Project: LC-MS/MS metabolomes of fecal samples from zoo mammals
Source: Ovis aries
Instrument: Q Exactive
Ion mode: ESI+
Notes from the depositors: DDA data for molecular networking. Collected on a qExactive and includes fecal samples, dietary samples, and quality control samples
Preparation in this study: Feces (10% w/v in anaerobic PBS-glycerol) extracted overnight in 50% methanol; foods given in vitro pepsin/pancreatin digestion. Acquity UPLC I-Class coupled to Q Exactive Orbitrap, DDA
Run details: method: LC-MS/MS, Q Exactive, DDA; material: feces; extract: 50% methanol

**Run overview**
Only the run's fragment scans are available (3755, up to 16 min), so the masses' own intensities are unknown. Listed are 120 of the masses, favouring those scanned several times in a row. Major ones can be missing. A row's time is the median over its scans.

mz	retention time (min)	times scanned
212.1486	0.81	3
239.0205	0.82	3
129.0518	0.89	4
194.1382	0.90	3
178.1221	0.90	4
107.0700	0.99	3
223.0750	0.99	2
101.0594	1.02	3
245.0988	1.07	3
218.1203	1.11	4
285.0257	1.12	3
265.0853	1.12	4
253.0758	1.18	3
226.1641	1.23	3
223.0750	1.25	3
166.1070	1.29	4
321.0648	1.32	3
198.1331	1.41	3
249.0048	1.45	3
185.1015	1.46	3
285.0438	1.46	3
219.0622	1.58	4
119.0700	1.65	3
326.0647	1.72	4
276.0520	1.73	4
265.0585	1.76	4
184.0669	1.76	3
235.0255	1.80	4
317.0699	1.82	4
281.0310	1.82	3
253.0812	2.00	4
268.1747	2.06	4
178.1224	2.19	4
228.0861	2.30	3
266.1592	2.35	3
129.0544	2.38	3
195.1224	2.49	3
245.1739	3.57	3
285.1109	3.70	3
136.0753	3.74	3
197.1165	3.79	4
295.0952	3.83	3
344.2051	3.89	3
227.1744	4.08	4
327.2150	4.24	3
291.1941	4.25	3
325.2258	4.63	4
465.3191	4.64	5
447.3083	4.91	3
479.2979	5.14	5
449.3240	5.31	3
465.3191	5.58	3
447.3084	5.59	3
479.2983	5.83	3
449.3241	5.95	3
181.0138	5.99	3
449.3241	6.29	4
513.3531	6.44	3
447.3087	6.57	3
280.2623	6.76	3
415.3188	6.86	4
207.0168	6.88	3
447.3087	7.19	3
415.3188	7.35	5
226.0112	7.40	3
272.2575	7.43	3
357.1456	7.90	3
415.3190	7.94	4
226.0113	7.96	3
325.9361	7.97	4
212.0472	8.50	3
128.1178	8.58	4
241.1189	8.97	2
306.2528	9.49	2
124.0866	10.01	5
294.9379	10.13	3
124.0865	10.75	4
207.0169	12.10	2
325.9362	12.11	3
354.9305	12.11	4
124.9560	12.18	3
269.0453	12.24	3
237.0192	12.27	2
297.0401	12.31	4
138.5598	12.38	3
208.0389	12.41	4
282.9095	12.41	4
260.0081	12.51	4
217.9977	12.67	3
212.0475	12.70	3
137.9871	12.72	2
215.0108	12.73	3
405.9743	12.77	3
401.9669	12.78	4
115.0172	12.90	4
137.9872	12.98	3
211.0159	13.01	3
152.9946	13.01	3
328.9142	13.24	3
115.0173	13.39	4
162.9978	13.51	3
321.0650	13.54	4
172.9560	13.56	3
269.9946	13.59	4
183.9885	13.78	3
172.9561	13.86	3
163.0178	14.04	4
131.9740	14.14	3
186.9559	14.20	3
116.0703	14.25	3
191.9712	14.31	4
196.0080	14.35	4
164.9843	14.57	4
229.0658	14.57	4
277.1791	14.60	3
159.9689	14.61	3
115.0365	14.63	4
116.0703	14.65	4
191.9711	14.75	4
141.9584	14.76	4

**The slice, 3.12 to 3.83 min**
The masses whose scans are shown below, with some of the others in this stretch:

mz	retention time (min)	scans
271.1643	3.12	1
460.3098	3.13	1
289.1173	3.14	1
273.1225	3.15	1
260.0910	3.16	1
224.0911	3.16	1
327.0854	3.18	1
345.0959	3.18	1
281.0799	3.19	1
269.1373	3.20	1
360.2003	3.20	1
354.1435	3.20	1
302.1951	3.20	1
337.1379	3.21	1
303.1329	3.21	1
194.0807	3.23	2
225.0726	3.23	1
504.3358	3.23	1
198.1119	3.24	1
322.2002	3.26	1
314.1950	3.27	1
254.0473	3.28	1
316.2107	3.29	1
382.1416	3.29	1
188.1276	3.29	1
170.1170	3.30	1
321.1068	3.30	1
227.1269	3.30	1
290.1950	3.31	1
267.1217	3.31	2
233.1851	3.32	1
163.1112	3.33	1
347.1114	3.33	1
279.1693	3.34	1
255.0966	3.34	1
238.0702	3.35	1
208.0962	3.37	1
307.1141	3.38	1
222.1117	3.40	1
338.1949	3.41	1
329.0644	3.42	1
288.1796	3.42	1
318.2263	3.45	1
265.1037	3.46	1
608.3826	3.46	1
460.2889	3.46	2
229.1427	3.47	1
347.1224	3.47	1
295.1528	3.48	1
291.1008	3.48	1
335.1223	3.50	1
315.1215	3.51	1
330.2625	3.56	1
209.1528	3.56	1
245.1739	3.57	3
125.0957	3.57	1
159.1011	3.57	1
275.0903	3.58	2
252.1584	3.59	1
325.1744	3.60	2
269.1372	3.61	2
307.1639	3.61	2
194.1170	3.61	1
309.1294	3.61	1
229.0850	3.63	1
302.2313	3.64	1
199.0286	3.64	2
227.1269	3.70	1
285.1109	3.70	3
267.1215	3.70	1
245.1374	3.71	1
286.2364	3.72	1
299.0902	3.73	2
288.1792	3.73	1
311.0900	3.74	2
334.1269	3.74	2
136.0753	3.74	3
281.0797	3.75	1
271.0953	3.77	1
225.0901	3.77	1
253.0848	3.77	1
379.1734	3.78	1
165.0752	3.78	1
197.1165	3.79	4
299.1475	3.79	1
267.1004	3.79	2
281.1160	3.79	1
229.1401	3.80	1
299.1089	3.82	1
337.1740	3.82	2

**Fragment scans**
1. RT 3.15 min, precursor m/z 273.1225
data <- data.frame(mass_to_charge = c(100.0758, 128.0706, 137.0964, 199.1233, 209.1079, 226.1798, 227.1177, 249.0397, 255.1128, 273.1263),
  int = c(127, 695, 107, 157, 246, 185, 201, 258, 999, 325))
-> The ion is C15H17N2O3+. May be an in-source fragment. Confidence 1.00.
Peaks: 273.1263 C15H17N2O3+ precursor; 255.1128 C15H15N2O2+ loss of H2O; 227.1177 C14H15N2O+ loss of CH2O2; 209.1079 C14H13N2+ loss of CH2O2 + H2O; 199.1233 C13H15N2+ loss of C2H2O3; 137.0964 C9H13O+ loss of C6H4N2O2; 128.0706 C6H10NO2+ loss of C9H7NO; 100.0758 C5H10NO+ loss of C10H7NO2

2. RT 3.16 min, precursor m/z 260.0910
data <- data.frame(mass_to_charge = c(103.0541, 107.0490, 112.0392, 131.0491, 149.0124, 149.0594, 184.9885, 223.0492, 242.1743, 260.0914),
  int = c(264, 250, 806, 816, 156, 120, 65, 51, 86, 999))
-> The ion is C14H14NO4+. Confidence 0.98.
Peaks: 260.0914 C14H14NO4+ precursor; 149.0594 C9H9O2+ loss of C5H5NO2; 131.0491 C9H7O+ loss of C5H7NO3; 112.0392 C5H6NO2+ loss of C9H8O2; 107.0490 C7H7O+ loss of C7H7NO3; 103.0541 C8H7+ loss of C6H7NO4

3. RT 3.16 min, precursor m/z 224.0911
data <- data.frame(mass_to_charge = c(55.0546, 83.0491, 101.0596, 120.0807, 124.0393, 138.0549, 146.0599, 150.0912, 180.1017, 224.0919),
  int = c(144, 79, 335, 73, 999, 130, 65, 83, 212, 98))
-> C11H14NO4+; most likely C11H14NO4 as [M]+. No structure assigned. Confidence 0.76.
Peaks: 224.0919 C11H14NO4+ precursor; 180.1017 C10H14NO2+ loss of CO2; 150.0912 C9H12NO+ loss of C2H2O3; 146.0599 C9H8NO+ loss of C2H6O3; 138.0549 C7H8NO2+ loss of C4H6O2; 124.0393 C6H6NO2+ loss of C5H8O2; 120.0807 C8H10N+ loss of C3H4O4; 101.0596 C5H9O2+ loss of C6H5NO2; 83.0491 C5H7O+ loss of C6H7NO3; 55.0546 C4H7+ loss of C7H7NO4
Possible structures for C11H14NO4 [M]+ (probability): O=C(O)CCCC[n+]1cccc(C(=O)O)c1 (in silico) (0.15); none of these (0.85)

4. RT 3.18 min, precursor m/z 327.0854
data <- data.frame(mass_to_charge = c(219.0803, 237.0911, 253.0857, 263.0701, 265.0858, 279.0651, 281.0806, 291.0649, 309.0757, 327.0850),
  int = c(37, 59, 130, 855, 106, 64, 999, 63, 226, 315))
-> C18H15O6+; most likely C18H14O6 as [M+H]+. No structure assigned. Confidence 0.75.
Peaks: 327.0850 C18H15O6+ precursor; 309.0757 C18H13O5+ loss of H2O; 291.0649 C18H11O4+ loss of 2 H2O; 281.0806 C17H13O4+ loss of CH2O2; 279.0651 C17H11O4+ loss of CH4O2; 265.0858 C17H13O3+ loss of CH2O3; 263.0701 C17H11O3+ loss of CH2O2 + H2O; 253.0857 C16H13O3+ loss of C2H2O3; 237.0911 C16H13O2+ loss of C2H2O4

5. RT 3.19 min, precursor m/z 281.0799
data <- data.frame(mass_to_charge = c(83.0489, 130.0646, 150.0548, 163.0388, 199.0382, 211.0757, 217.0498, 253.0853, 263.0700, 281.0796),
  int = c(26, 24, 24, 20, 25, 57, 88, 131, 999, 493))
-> The ion is C17H13O4+. Confidence 1.00.
Peaks: 281.0796 C17H13O4+ precursor; 263.0700 C17H11O3+ loss of H2O; 253.0853 C16H13O3+ loss of CO; 217.0498 C12H9O4+ loss of C5H4; 211.0757 C14H11O2+ loss of C3H2O2

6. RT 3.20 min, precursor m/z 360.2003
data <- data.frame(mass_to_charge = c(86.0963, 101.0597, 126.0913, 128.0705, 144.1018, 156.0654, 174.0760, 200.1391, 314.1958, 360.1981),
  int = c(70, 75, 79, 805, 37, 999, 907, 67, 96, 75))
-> The ion is C17H30NO7+. Confidence 0.97. Class: Carboxylic acids and derivatives.
Peaks: 360.1981 C17H30NO7+ precursor; 314.1958 C16H28NO5+ loss of CH2O2; 174.0760 C7H12NO4+ loss of C10H18O3; 156.0654 C7H10NO3+; 128.0705 C6H10NO2+; 126.0913 C7H12NO+; 101.0597 C5H9O2+; 86.0963 C5H12N+

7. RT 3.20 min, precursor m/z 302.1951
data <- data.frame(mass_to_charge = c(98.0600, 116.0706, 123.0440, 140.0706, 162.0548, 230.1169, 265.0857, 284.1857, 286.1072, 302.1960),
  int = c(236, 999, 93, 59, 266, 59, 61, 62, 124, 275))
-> The ion is C15H28NO5+. Confidence 0.99.
Peaks: 302.1960 C15H28NO5+ precursor; 284.1857 C15H26NO4+ loss of H2O; 162.0548 C9H8NO2+; 140.0706 C7H10NO2+ loss of C8H18O3; 123.0440 C7H7O2+; 116.0706 C5H10NO2+ loss of C10H18O3; 98.0600 C5H8NO+

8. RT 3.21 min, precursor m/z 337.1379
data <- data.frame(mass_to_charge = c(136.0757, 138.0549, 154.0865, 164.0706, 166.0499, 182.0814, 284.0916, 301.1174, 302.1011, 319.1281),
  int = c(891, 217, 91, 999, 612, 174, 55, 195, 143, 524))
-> The ion is C16H21N2O6+. Confidence 0.98.
Peaks: 319.1281 C16H19N2O5+ loss of H2O; 302.1011 C16H16NO5+ loss of H2O + NH3; 301.1174 C16H17N2O4+ loss of 2 H2O; 284.0916 C16H14NO4+ loss of 2 H2O + NH3; 182.0814 C9H12NO3+ loss of C7H9NO3; 166.0499 C8H8NO3+ loss of C8H13NO3; 164.0706 C9H10NO2+ loss of C7H11NO4; 154.0865 C8H12NO2+ loss of C8H9NO4; 138.0549 C7H8NO2+ loss of C9H13NO4; 136.0757 C8H10NO+

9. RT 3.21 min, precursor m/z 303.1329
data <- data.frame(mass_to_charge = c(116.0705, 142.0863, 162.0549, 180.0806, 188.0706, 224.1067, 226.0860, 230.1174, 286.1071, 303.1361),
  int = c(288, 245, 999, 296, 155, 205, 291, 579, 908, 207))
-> C16H19N2O4+; most likely C16H18N2O4 as [M+H]+. No structure assigned. Confidence 0.90.
Peaks: 303.1361 C16H19N2O4+ precursor; 286.1071 C16H16NO4+ loss of NH3; 230.1174 C14H16NO2+ loss of C2H3NO2; 226.0860 C14H12NO2+ loss of C2H7NO2; 224.1067 C15H14NO+ loss of CH5NO3; 188.0706 C11H10NO2+ loss of C5H9NO2; 180.0806 C13H10N+ loss of C3H9NO4; 162.0549 C9H8NO2+ loss of C7H11NO2; 142.0863 C7H12NO2+ loss of C9H7NO2; 116.0705 C5H10NO2+ loss of C11H9NO2
Possible structures for C16H18N2O4 [M+H]+ (probability): O=C(O)CCCC1NC(C(=O)O)Cc2c1[nH]c1ccccc21 (in silico) (0.13); O=C(O)CCCC1(C(=O)O)NCCc2c1[nH]c1ccccc21 (0.05); none of these (0.82)

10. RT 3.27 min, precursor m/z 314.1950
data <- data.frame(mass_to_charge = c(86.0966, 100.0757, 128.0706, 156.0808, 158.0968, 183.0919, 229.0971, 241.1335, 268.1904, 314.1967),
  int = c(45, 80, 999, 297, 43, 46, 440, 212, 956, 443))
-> The ion is C16H28NO5+. Confidence 0.98.
Peaks: 314.1967 C16H28NO5+ precursor; 268.1904 C15H26NO3+ loss of CH2O2; 158.0968 C11H12N+; 156.0808 C11H10N+; 128.0706 C6H10NO2+ loss of C10H18O3; 100.0757 C5H10NO+; 86.0966 C5H12N+

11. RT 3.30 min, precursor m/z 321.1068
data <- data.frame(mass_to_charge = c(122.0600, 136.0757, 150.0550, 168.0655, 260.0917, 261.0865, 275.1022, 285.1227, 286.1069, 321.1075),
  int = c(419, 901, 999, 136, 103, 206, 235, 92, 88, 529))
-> The ion is C15H17N2O6+. Confidence 0.99.
Peaks: 321.1075 C15H17N2O6+ precursor; 275.1022 C14H15N2O4+ loss of CH2O2; 261.0865 C13H13N2O4+ loss of C2H4O2; 260.0917 C14H14NO4+ loss of CH3NO2; 168.0655 C8H10NO3+ loss of C7H7NO3; 150.0550 C8H8NO2+ loss of C7H9NO4; 136.0757 C8H10NO+ loss of C7H7NO5; 122.0600 C7H8NO+ loss of C8H9NO5

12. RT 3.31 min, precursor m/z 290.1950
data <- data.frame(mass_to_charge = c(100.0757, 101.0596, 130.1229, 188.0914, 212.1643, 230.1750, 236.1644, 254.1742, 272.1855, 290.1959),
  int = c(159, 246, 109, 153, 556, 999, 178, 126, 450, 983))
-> C14H28NO5+; most likely C14H27NO5 as [M+H]+. No structure assigned. Confidence 0.95.
Peaks: 290.1959 C14H28NO5+ precursor; 272.1855 C14H26NO4+ loss of H2O; 254.1742 C14H24NO3+ loss of 2 H2O; 236.1644 C14H22NO2+ loss of 3 H2O; 230.1750 C12H24NO3+ loss of C2H4O2; 212.1643 C12H22NO2+ loss of C2H6O3; 188.0914 C8H14NO4+ loss of C6H14O; 130.1229 C7H16NO+ loss of C7H12O4; 101.0596 C5H9O2+ loss of C9H19NO3; 100.0757 C5H10NO+ loss of C9H18O4

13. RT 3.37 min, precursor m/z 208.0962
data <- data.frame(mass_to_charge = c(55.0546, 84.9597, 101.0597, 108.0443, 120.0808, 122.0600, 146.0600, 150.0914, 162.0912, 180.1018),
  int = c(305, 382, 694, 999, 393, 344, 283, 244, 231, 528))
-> The ion is C11H14NO3+. Confidence 0.99.
Peaks: 180.1018 C10H14NO2+ loss of CO; 162.0912 C10H12NO+ loss of CH2O2; 150.0914 C9H12NO+ loss of C2H2O2; 146.0600 C9H8NO+ loss of C2H6O2; 122.0600 C7H8NO+ loss of C4H6O2; 120.0808 C8H10N+ loss of C3H4O3; 108.0443 C6H6NO+ loss of C5H8O2; 101.0597 C5H9O2+ loss of C6H5NO; 55.0546 C4H7+ loss of C7H7NO3

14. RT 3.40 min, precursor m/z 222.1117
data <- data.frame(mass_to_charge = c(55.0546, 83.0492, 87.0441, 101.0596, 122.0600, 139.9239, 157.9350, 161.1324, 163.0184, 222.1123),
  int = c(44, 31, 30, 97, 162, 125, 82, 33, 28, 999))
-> Best ion formula, uncertain: C12H16NO3+. Confidence 0.63.
Peaks: 222.1123 C12H16NO3+ precursor; 122.0600 C7H8NO+ loss of C5H8O2; 101.0596 C5H9O2+ loss of C7H7NO; 87.0441 C4H7O2+ loss of C8H9NO; 83.0492 C5H7O+ loss of C7H9NO2; 55.0546 C4H7+ loss of C8H9NO3

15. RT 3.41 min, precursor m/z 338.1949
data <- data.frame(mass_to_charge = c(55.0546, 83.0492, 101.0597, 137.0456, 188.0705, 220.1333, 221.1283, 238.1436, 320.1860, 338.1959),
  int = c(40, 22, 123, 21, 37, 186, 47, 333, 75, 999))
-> The ion is C18H28NO5+. Confidence 0.98.
Peaks: 338.1959 C18H28NO5+ precursor; 320.1860 C18H26NO4+ loss of H2O; 238.1436 C13H20NO3+ loss of C5H8O2; 220.1333 C13H18NO2+ loss of C5H10O3; 101.0597 C5H9O2+; 83.0492 C5H7O+; 55.0546 C4H7+
Possible structures for C18H27NO5 [M+H]+ (probability): Neosarranicine, CC=C(C)C(=O)OC1CCN2CCC(COC(=O)C(=CC)CO)C12 (0.11); 3,6-tigloyloxy-7-hydroxytropane, CC=C(C)C(=O)OC1CC2C(O)C(OC(=O)C(C)=CC)C(C1)N2C (0.05); none of these (0.84)

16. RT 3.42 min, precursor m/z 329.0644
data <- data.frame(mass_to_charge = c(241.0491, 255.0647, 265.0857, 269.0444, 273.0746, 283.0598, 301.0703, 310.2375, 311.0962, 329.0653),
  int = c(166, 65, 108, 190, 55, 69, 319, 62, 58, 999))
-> The ion is C17H13O7+. Confidence 0.99.
Peaks: 329.0653 C17H13O7+ precursor; 301.0703 C16H13O6+ loss of CO; 283.0598 C16H11O5+ loss of CH2O2; 273.0746 C15H13O5+ loss of C2O2; 269.0444 C15H9O5+ loss of C2H4O2; 255.0647 C15H11O4+ loss of C2H2O3; 241.0491 C14H9O4+ loss of C3H4O3
Possible structures for C17H12O7 [M+H]+ (probability): O=C1OC(=Cc2ccc(O)c(O)c2)C(O)=C1c1ccc(O)c(O)c1 (0.22); none of these (0.78)

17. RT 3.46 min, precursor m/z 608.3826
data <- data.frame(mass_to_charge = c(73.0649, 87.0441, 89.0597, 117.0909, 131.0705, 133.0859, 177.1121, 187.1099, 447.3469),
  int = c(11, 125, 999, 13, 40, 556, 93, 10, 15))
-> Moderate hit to HO-PEG13-OH, OCCOCCOCCOCCOCCOCCOCCOCCOCCOCCOCCOCCOCCO; C26H54O14 as [M+NH4]+. The formula is firmer than the structure.
Peaks: 177.1121 C8H17O4+; 133.0859 C6H13O3+; 117.0909 C6H13O2+; 89.0597 C4H9O2+; 87.0441 C4H7O2+; 73.0649 C4H9O+

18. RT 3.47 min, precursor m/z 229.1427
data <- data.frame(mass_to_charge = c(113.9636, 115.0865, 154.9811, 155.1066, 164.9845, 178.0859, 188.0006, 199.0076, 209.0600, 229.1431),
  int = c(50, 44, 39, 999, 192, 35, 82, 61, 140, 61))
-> The ion is C12H21O4+. This ion alone may not settle the call. Confidence 0.90.
Peaks: 229.1431 C12H21O4+ precursor; 155.1066 C9H15O2+ loss of C3H6O2

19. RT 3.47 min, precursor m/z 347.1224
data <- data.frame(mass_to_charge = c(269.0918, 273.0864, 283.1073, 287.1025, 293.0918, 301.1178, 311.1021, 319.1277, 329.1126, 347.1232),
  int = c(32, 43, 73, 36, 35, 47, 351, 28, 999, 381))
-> C17H19N2O6+; most likely C17H18N2O6 as [M+H]+. No structure assigned. Confidence 0.90.
Peaks: 347.1232 C17H19N2O6+ precursor; 329.1126 C17H17N2O5+ loss of H2O; 311.1021 C17H15N2O4+ loss of 2 H2O; 301.1178 C16H17N2O4+ loss of CH2O2; 283.1073 C16H15N2O3+ loss of CH2O2 + H2O; 273.0864 C14H13N2O4+ loss of C3H6O2
Possible structures for C17H18N2O6 [M+H]+ (probability): O=Cc1cc(CCC(=O)O)c(Cc2[nH]c(C=O)cc2CCC(=O)O)[nH]1 (0.21); none of these (0.79)

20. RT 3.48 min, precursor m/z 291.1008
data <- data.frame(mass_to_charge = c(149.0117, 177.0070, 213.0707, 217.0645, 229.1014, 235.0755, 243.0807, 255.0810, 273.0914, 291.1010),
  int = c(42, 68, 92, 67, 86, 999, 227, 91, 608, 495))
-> Level 4: C19H15O3+.
Peaks: 291.1010 C19H15O3+ precursor; 273.0914 C19H13O2+ loss of H2O; 255.0810 C19H11O+ loss of 2 H2O; 243.0807 C18H11O+ loss of CH4O2; 235.0755 C16H11O2+ loss of C3H4O; 229.1014 C18H13+ loss of CH2O3; 217.0645 C16H9O+ loss of C3H6O2; 213.0707 C17H9+ loss of C2H6O3

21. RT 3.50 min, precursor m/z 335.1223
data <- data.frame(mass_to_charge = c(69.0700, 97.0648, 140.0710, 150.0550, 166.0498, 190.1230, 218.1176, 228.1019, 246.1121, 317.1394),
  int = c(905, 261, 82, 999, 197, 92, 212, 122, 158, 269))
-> The ion is C16H19N2O6+. Confidence 0.95.
Peaks: 246.1121 C14H16NO3+ loss of C2H3NO3; 228.1019 C14H14NO2+ loss of C2H5NO4; 218.1176 C13H16NO2+ loss of C3H3NO4; 190.1230 C12H16NO+ loss of C4H3NO5; 166.0498 C8H8NO3+ loss of C8H11NO3; 150.0550 C8H8NO2+ loss of C8H11NO4; 140.0710 C7H10NO2+ loss of C9H9NO4; 97.0648 C6H9O+; 69.0700 C5H9+

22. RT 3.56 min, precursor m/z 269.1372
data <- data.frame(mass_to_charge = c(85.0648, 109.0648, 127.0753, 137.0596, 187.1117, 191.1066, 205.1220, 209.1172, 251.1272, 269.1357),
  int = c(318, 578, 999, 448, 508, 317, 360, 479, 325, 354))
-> The ion is C14H21O5+. Confidence 0.99.
Peaks: 269.1357 C14H21O5+ precursor; 251.1272 C14H19O4+ loss of H2O; 209.1172 C12H17O3+ loss of C2H4O2; 205.1220 C13H17O2+ loss of CH2O2 + H2O; 191.1066 C12H15O2+ loss of C2H6O3; 187.1117 C13H15O+; 137.0596 C8H9O2+ loss of C6H12O3; 127.0753 C7H11O2+ loss of C7H10O3; 109.0648 C7H9O+ loss of C7H12O4; 85.0648 C5H9O+ loss of C9H12O4

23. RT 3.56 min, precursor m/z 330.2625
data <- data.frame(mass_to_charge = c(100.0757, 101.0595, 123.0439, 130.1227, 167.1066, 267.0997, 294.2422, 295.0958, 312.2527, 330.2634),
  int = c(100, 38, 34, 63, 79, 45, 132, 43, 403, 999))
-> The ion is C18H36NO4+. Confidence 1.00.
Peaks: 330.2634 C18H36NO4+ precursor; 312.2527 C18H34NO3+ loss of H2O; 294.2422 C18H32NO2+ loss of 2 H2O; 167.1066 C10H15O2+; 130.1227 C7H16NO+; 123.0439 C7H7O2+; 101.0595 C5H9O2+; 100.0757 C5H10NO+

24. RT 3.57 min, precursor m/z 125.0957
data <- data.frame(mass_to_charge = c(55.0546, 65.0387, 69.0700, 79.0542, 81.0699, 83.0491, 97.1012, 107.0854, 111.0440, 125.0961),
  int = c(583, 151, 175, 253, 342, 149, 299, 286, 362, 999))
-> The ion is C8H13O+. Confidence 1.00.
Peaks: 125.0961 C8H13O+ precursor; 107.0854 C8H11+ loss of H2O; 97.1012 C7H13+ loss of CO; 83.0491 C5H7O+ loss of C3H6; 81.0699 C6H9+ loss of C2H4O; 79.0542 C6H7+ loss of C2H6O; 69.0700 C5H9+ loss of C3H4O; 65.0387 C5H5+ loss of C3H8O; 55.0546 C4H7+ loss of C4H6O

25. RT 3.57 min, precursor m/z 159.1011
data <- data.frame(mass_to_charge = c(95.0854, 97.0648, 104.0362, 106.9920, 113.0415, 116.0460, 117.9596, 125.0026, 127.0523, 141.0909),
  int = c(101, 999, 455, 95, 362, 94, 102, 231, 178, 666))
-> C8H15O3+; most likely C8H14O3 as [M+H]+. No structure assigned. Confidence 0.93.
Peaks: 141.0909 C8H13O2+ loss of H2O; 97.0648 C6H9O+ loss of C2H6O2; 95.0854 C7H11+ loss of CH2O2 + H2O

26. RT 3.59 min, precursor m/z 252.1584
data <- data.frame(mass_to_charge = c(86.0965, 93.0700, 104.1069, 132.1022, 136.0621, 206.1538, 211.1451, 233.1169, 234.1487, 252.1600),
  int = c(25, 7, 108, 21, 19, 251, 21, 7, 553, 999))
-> C14H22NO3+; most likely C14H21NO3 as [M+H]+. No structure assigned. Confidence 0.90.
Peaks: 252.1600 C14H22NO3+ precursor; 234.1487 C14H20NO2+ loss of H2O; 206.1538 C13H20NO+ loss of CH2O2; 104.1069 C5H14NO+ loss of C9H8O2; 86.0965 C5H12N+ loss of C9H10O3
Possible structures for C14H21NO3 [M+H]+ (probability): CC(C)CC(NCCc1ccc(O)cc1)C(=O)O (0.10); 8-(5-hydroxy-6-methyl-2-pyridinyl)octanoic acid, Cc1nc(CCCCCCCC(=O)O)ccc1O (0.06); 2-[(2-hydroxy-2-phenylethyl)amino]-4-methylpentanoic acid, CC(C)CC(NCC(O)c1ccccc1)C(=O)O (0.05); none of these (0.79)

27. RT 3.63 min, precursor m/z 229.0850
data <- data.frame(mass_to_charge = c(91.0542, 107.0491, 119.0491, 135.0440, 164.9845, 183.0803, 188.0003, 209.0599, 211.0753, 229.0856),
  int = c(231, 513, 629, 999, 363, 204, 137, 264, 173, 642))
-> C14H12O3, [M+H]+: Resveratrol or an isomer (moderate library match). Oc1ccc(C=Cc2cc(O)cc(O)c2)cc1. Class: Stilbenes.
Peaks: 229.0856 C14H13O3+ precursor; 211.0753 C14H11O2+ loss of H2O; 183.0803 C13H11O+ loss of CH2O2; 135.0440 C8H7O2+ loss of C6H6O; 119.0491 C8H7O+ loss of C6H6O2; 107.0491 C7H7O+ loss of C7H6O2; 91.0542 C7H7+ loss of C7H6O3

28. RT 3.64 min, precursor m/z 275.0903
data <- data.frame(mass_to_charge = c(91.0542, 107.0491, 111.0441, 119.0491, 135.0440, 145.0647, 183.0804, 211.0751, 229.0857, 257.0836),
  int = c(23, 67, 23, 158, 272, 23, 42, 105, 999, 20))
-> C15H15O5+; most likely C15H14O5 as [M+H]+. No structure assigned. Confidence 0.97.
Peaks: 229.0857 C14H13O3+ loss of CH2O2; 211.0751 C14H11O2+ loss of CH2O2 + H2O; 183.0804 C13H11O+ loss of C2H4O4; 135.0440 C8H7O2+ loss of C7H8O3; 119.0491 C8H7O+ loss of C7H8O4; 107.0491 C7H7O+ loss of C8H8O4

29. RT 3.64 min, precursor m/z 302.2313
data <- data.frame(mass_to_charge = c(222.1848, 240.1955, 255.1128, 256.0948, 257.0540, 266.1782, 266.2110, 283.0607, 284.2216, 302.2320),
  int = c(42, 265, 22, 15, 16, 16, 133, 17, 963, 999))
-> C16H32NO4+; most likely C16H31NO4 as [M+H]+. No structure assigned. Confidence 0.94.
Peaks: 302.2320 C16H32NO4+ precursor; 284.2216 C16H30NO3+ loss of H2O; 266.2110 C16H28NO2+ loss of 2 H2O; 240.1955 C14H26NO2+ loss of C2H6O2; 222.1848 C14H24NO+

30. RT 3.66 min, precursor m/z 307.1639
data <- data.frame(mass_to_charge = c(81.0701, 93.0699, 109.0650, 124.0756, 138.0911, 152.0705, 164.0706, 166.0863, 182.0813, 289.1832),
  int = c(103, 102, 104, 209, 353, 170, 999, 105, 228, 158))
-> Best ion formula, uncertain: C16H23N2O4+. Confidence 0.72.
Peaks: 182.0813 C9H12NO3+ loss of C7H11NO; 166.0863 C9H12NO2+ loss of C7H11NO2; 164.0706 C9H10NO2+ loss of C7H13NO2; 152.0705 C8H10NO2+ loss of C8H13NO2; 138.0911 C8H12NO+ loss of C8H11NO3; 124.0756 C7H10NO+ loss of C9H13NO3; 109.0650 C7H9O+ loss of C9H14N2O3; 93.0699 C7H9+; 81.0701 C6H9+

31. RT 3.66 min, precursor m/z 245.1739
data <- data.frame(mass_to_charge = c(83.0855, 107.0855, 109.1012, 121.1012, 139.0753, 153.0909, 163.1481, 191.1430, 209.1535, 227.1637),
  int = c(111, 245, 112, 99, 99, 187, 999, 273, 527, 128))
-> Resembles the [M+H]+ spectrum of 3-hydroxylauric acid (CCCCCCCCCC(O)CC(=O)O, m/z 217.1798); the precursor differs by +CO. (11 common, 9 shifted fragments) Formula C13H24O4, [M+H]+. The scaffold is a hypothesis.
Peaks: 227.1637 C13H23O3+ loss of H2O; 209.1535 C13H21O2+ loss of 2 H2O; 191.1430 C13H19O+ loss of 3 H2O; 163.1481 C12H19+; 121.1012 C9H13+; 109.1012 C8H13+ loss of C5H12O4; 107.0855 C8H11+; 83.0855 C6H11+ loss of C7H14O4

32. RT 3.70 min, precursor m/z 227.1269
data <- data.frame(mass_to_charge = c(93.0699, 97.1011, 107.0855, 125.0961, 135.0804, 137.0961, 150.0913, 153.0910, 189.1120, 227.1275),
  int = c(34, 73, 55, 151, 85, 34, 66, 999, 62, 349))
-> The ion is C12H19O4+. Confidence 0.99.
Peaks: 227.1275 C12H19O4+ precursor; 189.1120 C9H17O4+ loss of C3H2; 153.0910 C9H13O2+ loss of C3H6O2; 135.0804 C9H11O+ loss of C3H8O3; 125.0961 C8H13O+ loss of C4H6O3; 107.0855 C8H11+ loss of C4H8O4; 97.1011 C7H13+ loss of C5H6O4

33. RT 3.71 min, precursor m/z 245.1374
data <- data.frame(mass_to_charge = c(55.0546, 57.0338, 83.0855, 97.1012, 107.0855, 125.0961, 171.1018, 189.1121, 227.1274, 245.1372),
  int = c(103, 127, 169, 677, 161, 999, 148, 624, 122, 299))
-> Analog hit: Diethyl 2-methyl-3-oxosuccinate | CCOC(=O)C(=O)C(C)C(=O)OCC | [M+H]+ | delta +42.0470 | +C3H6. 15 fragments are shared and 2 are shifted. So [M+H]+ of C12H20O5. Treat the relationship as a lead only.
Peaks: 245.1372 C12H21O5+ precursor; 189.1121 C9H17O4+ loss of C3H4O; 171.1018 C9H15O3+ loss of C3H6O2; 125.0961 C8H13O+ loss of C4H8O4; 107.0855 C8H11+ loss of C4H10O5; 97.1012 C7H13+ loss of C5H8O5; 83.0855 C6H11+ loss of C6H10O5; 57.0338 C3H5O+ loss of C9H16O4; 55.0546 C4H7+ loss of C8H14O5

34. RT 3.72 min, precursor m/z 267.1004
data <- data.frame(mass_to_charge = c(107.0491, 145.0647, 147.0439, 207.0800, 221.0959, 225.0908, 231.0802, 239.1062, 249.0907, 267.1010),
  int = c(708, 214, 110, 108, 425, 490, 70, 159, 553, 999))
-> The ion is C17H15O3+. Confidence 1.00.
Peaks: 267.1010 C17H15O3+ precursor; 249.0907 C17H13O2+ loss of H2O; 239.1062 C16H15O2+ loss of CO; 231.0802 C17H11O+ loss of 2 H2O; 225.0908 C15H13O2+ loss of C2H2O; 221.0959 C16H13O+ loss of CH2O2; 207.0800 C15H11O+ loss of C2H4O2; 147.0439 C9H7O2+ loss of C8H8O; 145.0647 C10H9O+ loss of C7H6O2; 107.0491 C7H7O+ loss of C10H8O2

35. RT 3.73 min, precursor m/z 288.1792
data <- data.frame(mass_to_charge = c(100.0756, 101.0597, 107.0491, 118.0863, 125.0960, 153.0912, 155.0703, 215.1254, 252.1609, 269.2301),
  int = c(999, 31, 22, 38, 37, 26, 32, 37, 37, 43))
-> C14H26NO5+; most likely C14H25NO5 as [M+H]+. No structure assigned. Confidence 0.77.
Peaks: 100.0756 C5H10NO+ loss of C9H16O4

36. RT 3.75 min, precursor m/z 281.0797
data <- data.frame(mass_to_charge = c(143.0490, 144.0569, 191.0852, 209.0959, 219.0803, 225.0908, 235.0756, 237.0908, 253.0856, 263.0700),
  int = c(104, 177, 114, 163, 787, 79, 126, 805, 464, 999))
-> The ion is C17H13O4+. Confidence 1.00. Class: Naphthalenes.
Peaks: 263.0700 C17H11O3+ loss of H2O; 253.0856 C16H13O3+ loss of CO; 237.0908 C16H13O2+ loss of CO2; 235.0756 C16H11O2+ loss of CH2O2; 225.0908 C15H13O2+ loss of C2O2; 219.0803 C16H11O+ loss of CH2O3; 209.0959 C15H13O+ loss of C2O3; 191.0852 C15H11+ loss of C2H2O4; 144.0569 C10H8O+•; 143.0490 C10H7O+ loss of C7H6O3

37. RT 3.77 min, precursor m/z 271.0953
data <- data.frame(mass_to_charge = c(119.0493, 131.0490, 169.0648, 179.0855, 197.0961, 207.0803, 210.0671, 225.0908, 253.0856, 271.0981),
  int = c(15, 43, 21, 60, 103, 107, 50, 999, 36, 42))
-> Level 3: related to the [M+H]+ ion of 3-phenyllactic acid, O=C(O)C(O)Cc1ccccc1, with +C7H4O (+104.0262 Da). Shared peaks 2, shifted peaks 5. Formula C16H14O4, [M+H]+. The link is tentative.
Peaks: 271.0981 C16H15O4+ precursor; 253.0856 C16H13O3+ loss of H2O; 225.0908 C15H13O2+ loss of CH2O2; 207.0803 C15H11O+ loss of CH2O2 + H2O; 197.0961 C14H13O+ loss of C2H2O3; 131.0490 C9H7O+ loss of C7H8O3

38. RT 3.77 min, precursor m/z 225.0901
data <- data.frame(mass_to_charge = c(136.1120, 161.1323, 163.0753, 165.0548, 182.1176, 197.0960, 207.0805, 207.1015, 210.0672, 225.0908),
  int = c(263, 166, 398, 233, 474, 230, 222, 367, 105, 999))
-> Best ion formula, uncertain: C15H13O2+.

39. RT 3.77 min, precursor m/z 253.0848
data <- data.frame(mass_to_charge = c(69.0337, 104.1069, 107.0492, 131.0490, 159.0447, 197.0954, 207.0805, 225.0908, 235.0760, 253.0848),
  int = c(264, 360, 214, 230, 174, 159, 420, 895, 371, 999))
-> Elutes with scan 37, and the two masses fit one molecule, C16H14O4, as [M+H]+ there and [M+H-H2O]+ here. That would make the ion C16H13O3+.
Peaks: 253.0848 C16H13O3+ precursor; 235.0760 C16H11O2+ loss of H2O; 225.0908 C15H13O2+ loss of CO; 207.0805 C15H11O+ loss of CH2O2; 197.0954 C14H13O+ loss of C2O2; 159.0447 C10H7O2+ loss of C6H6O; 131.0490 C9H7O+ loss of C7H6O2; 107.0492 C7H7O+ loss of C9H6O2; 69.0337 C4H5O+ loss of C12H8O2

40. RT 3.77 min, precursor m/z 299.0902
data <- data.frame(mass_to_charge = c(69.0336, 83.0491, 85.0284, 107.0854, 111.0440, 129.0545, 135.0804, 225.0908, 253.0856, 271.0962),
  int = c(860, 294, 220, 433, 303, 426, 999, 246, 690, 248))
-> The ion is C17H15O5+. Confidence 0.99.
Peaks: 271.0962 C16H15O4+ loss of CO; 253.0856 C16H13O3+ loss of CH2O2; 225.0908 C15H13O2+ loss of C2H2O3; 135.0804 C9H11O+ loss of C8H4O4; 129.0545 C6H9O3+ loss of C11H6O2; 111.0440 C6H7O2+ loss of C11H8O3; 85.0284 C4H5O2+; 83.0491 C5H7O+; 69.0336 C4H5O+

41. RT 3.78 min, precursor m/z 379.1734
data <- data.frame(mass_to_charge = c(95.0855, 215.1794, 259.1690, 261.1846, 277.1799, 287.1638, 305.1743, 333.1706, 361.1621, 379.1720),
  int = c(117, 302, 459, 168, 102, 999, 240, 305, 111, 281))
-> C20H27O7+; most likely C20H26O7 as [M+H]+. No structure assigned. Confidence 0.86.
Peaks: 379.1720 C20H27O7+ precursor; 333.1706 C19H25O5+ loss of CH2O2; 305.1743 C18H25O4+ loss of C2H2O3; 287.1638 C18H23O3+ loss of C2H4O4; 277.1799 C17H25O3+ loss of C3H2O4; 261.1846 C17H25O2+ loss of C3H2O5; 259.1690 C17H23O2+ loss of C3H4O5; 215.1794 C16H23+ loss of C4H4O7; 95.0855 C7H11+
Possible structures for C20H26O7 [M+H]+ (probability): gibberellin A17, C=C1CC23CC1(O)CCC2C1(C(=O)O)CCCC(C)(C(=O)O)C1C3C(=O)O (0.08); Viburspiran, CCCCCC1C2C(=O)OC(=O)C23CCC12C(=O)OC(=O)C2CC(C)C3O (0.08); none of these (0.84)

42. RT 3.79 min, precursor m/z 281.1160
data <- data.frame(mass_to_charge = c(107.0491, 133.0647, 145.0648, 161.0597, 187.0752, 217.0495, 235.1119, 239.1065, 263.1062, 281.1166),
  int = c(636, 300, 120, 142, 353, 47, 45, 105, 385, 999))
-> The ion is C18H17O3+. Confidence 1.00.
Peaks: 281.1166 C18H17O3+ precursor; 263.1062 C18H15O2+ loss of H2O; 239.1065 C16H15O2+ loss of C2H2O; 235.1119 C17H15O+ loss of CH2O2; 187.0752 C12H11O2+ loss of C6H6O; 161.0597 C10H9O2+ loss of C8H8O; 145.0648 C10H9O+ loss of C8H8O2; 133.0647 C9H9O+ loss of C9H8O2; 107.0491 C7H7O+ loss of C11H10O2

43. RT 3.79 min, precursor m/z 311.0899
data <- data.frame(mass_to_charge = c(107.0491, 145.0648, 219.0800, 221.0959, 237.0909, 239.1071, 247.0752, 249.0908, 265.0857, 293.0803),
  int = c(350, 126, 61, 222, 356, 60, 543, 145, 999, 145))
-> C18H15O5+; most likely C18H14O5 as [M+H]+. No structure assigned. Confidence 0.90.
Peaks: 293.0803 C18H13O4+ loss of H2O; 265.0857 C17H13O3+ loss of CH2O2; 249.0908 C17H13O2+ loss of CH2O3; 247.0752 C17H11O2+ loss of CH2O2 + H2O; 239.1071 C16H15O2+ loss of C2O3; 237.0909 C16H13O2+ loss of C2H2O3; 221.0959 C16H13O+ loss of C2H2O4; 219.0800 C16H11O+ loss of C2H4O4; 145.0648 C10H9O+ loss of C8H6O4; 107.0491 C7H7O+

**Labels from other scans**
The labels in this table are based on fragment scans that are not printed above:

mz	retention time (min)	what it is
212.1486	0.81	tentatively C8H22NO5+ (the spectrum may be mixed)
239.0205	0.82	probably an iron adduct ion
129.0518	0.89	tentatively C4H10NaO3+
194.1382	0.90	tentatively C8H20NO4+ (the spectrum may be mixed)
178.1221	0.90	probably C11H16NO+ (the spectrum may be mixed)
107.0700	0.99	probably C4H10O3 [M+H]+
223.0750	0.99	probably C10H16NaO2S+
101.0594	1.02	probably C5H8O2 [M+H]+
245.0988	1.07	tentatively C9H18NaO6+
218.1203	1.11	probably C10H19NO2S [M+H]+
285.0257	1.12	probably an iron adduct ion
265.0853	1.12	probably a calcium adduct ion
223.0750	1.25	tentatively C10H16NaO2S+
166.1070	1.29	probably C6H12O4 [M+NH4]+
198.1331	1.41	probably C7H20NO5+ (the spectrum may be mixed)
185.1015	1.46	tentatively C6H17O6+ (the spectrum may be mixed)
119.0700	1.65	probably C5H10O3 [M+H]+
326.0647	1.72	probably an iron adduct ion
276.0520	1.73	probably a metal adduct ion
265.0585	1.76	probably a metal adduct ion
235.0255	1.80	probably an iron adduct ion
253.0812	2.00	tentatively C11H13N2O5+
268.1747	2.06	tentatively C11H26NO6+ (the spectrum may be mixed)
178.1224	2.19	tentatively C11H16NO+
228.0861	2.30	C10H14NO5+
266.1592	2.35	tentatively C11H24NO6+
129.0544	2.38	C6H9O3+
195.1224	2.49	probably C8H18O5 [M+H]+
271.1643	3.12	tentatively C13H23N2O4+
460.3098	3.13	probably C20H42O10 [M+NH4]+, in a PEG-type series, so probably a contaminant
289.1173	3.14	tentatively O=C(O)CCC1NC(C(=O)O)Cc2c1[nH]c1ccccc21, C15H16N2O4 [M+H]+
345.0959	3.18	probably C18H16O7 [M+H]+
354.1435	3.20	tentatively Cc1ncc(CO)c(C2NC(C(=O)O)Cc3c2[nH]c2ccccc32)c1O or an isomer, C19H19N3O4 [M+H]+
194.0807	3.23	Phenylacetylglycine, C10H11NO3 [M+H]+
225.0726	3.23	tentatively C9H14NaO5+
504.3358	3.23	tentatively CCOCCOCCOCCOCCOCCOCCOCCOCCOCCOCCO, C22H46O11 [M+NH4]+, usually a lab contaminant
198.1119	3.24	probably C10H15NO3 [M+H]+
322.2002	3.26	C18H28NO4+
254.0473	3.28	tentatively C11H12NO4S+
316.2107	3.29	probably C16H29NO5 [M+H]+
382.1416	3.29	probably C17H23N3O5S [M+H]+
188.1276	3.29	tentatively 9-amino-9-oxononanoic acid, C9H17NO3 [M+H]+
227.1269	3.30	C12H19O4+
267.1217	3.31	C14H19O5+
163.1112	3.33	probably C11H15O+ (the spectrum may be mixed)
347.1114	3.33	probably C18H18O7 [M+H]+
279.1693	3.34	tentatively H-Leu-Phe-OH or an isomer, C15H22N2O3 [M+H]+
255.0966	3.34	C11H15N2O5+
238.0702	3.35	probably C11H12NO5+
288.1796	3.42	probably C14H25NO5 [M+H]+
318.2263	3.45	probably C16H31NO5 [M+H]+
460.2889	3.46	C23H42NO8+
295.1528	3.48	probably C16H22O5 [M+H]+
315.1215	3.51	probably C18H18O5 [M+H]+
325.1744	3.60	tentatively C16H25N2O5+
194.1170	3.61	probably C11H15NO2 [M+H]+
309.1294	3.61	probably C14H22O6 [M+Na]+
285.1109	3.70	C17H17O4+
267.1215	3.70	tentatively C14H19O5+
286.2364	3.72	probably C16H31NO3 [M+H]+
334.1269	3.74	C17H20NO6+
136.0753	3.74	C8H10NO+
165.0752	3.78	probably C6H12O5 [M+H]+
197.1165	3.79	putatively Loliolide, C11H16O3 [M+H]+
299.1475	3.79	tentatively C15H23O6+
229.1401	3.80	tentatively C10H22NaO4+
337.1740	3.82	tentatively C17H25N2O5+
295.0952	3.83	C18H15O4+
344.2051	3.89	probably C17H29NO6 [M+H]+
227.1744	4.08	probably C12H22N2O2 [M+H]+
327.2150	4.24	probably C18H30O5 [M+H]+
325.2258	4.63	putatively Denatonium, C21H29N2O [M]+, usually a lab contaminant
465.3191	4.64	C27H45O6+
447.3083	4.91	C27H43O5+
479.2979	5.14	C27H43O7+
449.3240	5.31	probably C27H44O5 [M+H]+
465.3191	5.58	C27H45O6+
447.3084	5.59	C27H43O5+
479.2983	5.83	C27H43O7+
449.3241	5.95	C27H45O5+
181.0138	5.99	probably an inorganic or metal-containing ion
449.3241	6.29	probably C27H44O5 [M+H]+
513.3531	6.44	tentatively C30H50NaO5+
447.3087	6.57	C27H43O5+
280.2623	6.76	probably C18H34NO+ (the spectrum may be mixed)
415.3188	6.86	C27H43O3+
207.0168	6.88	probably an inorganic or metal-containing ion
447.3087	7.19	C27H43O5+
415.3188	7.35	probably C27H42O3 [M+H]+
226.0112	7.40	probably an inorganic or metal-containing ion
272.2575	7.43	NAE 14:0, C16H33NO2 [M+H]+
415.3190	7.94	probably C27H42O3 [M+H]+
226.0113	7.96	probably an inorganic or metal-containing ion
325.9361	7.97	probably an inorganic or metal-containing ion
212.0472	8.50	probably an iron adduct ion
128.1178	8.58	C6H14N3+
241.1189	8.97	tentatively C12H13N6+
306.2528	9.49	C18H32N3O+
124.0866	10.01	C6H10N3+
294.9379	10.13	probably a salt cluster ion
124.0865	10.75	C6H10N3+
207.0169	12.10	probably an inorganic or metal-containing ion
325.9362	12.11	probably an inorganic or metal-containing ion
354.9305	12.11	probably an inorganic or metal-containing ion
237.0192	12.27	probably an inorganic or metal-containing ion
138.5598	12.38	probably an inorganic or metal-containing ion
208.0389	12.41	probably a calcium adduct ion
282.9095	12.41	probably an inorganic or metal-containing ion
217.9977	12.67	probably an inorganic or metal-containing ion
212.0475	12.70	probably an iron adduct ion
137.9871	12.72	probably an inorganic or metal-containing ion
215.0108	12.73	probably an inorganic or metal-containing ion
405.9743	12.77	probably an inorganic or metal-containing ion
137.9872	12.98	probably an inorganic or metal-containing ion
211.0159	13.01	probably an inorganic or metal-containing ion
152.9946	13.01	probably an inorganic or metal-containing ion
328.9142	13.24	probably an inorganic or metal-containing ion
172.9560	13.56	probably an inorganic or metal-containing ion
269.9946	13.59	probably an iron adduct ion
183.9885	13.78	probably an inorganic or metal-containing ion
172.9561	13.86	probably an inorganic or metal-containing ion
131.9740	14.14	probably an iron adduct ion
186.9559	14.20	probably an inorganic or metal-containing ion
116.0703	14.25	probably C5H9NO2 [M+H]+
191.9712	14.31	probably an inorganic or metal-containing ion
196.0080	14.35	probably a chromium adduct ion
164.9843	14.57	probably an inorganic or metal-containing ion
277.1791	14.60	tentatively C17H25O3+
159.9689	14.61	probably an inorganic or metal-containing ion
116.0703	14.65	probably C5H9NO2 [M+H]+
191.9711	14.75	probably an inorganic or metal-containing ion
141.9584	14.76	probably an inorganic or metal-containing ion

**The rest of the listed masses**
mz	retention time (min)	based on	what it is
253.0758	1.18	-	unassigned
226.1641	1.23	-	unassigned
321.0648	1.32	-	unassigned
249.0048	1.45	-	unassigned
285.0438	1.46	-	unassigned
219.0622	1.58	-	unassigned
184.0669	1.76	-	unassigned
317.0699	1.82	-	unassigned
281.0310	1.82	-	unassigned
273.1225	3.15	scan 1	C15H17N2O3+
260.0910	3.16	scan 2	C14H14NO4+
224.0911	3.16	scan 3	probably C11H14NO4 [M]+
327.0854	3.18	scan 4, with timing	probably [M+H-H2O]+ of the molecule that gives 345.0959 (C18H16O7)
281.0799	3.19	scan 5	C17H13O4+
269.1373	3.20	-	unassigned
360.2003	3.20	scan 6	C17H30NO7+
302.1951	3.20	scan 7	C15H28NO5+
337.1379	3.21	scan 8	C16H21N2O6+
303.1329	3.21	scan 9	probably C16H18N2O4 [M+H]+
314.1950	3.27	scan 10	C16H28NO5+
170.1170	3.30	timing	probably [M+H-H2O]+ of the molecule that gives 188.1276 (tentatively 9-amino-9-oxononanoic acid)
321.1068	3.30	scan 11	C15H17N2O6+
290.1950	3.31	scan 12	probably C14H27NO5 [M+H]+
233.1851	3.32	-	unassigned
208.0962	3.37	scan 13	C11H14NO3+
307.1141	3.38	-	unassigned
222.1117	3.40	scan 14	tentatively C12H16NO3+
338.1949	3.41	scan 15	C18H28NO5+
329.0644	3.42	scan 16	C17H13O7+
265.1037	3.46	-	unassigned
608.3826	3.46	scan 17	tentatively HO-PEG13-OH or an isomer, C26H54O14 [M+NH4]+, usually a lab contaminant
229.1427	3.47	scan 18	probably C12H21O4+
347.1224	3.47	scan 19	probably C17H18N2O6 [M+H]+
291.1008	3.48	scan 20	C19H15O3+
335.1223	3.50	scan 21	C16H19N2O6+
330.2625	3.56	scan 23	C18H36NO4+
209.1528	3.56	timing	probably [M+H-2H2O]+ of the molecule that gives 245.1739 (C13H24O4)
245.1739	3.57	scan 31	probably C13H24O4 [M+H]+
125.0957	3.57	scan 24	C8H13O+
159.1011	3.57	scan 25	probably C8H14O3 [M+H]+
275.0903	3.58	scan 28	probably C15H14O5 [M+H]+
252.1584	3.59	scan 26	probably C14H21NO3 [M+H]+
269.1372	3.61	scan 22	C14H21O5+
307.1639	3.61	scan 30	tentatively C16H23N2O4+
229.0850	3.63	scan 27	tentatively Resveratrol or an isomer, C14H12O3 [M+H]+
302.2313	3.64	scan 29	probably C16H31NO4 [M+H]+
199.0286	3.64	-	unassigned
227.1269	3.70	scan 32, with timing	probably [M+H-H2O]+ of the molecule that gives 245.1374 (C12H20O5)
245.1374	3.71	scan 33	probably C12H20O5 [M+H]+
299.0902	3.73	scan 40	C17H15O5+
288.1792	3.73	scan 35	probably C14H25NO5 [M+H]+
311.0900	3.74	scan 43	probably C18H14O5 [M+H]+
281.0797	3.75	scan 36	C17H13O4+
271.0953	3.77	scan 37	probably C16H14O4 [M+H]+
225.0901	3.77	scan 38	tentatively C15H13O2+
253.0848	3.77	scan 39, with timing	probably [M+H-H2O]+ of the molecule that gives 271.0953 (C16H14O4)
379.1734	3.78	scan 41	probably C20H26O7 [M+H]+
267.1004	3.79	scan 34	C17H15O3+
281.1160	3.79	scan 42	C18H17O3+
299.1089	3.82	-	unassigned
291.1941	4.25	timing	probably [M+H-2H2O]+ of the molecule that gives 327.2150 (C18H30O5)
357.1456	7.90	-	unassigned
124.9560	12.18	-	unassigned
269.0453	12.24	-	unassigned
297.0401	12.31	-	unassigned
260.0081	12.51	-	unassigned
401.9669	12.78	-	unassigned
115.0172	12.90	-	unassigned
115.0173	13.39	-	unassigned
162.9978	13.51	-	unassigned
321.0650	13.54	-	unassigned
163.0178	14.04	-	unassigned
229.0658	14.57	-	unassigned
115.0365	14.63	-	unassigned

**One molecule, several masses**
- At 3.18 min, 2 masses probably come from one molecule, C18H16O7: 345.0959 [M+H]+ and 327.0854 [M+H-H2O]+.
- At 3.29 min, 2 masses probably come from one molecule, tentatively 9-amino-9-oxononanoic acid (C9H17NO3): 188.1276 [M+H]+ and 170.1170 [M+H-H2O]+.
- At 3.57 min, 2 masses probably come from one molecule, C13H24O4: 245.1739 [M+H]+ and 209.1528 [M+H-2H2O]+.
- At 3.71 min, 2 masses probably come from one molecule, C12H20O5: 245.1374 [M+H]+ and 227.1269 [M+H-H2O]+.
- At 3.77 min, 2 masses probably come from one molecule, C16H14O4: 271.0953 [M+H]+ and 253.0848 [M+H-H2O]+.
- At 4.24 min, 2 masses probably come from one molecule, C18H30O5: 327.2150 [M+H]+ and 291.1941 [M+H-2H2O]+.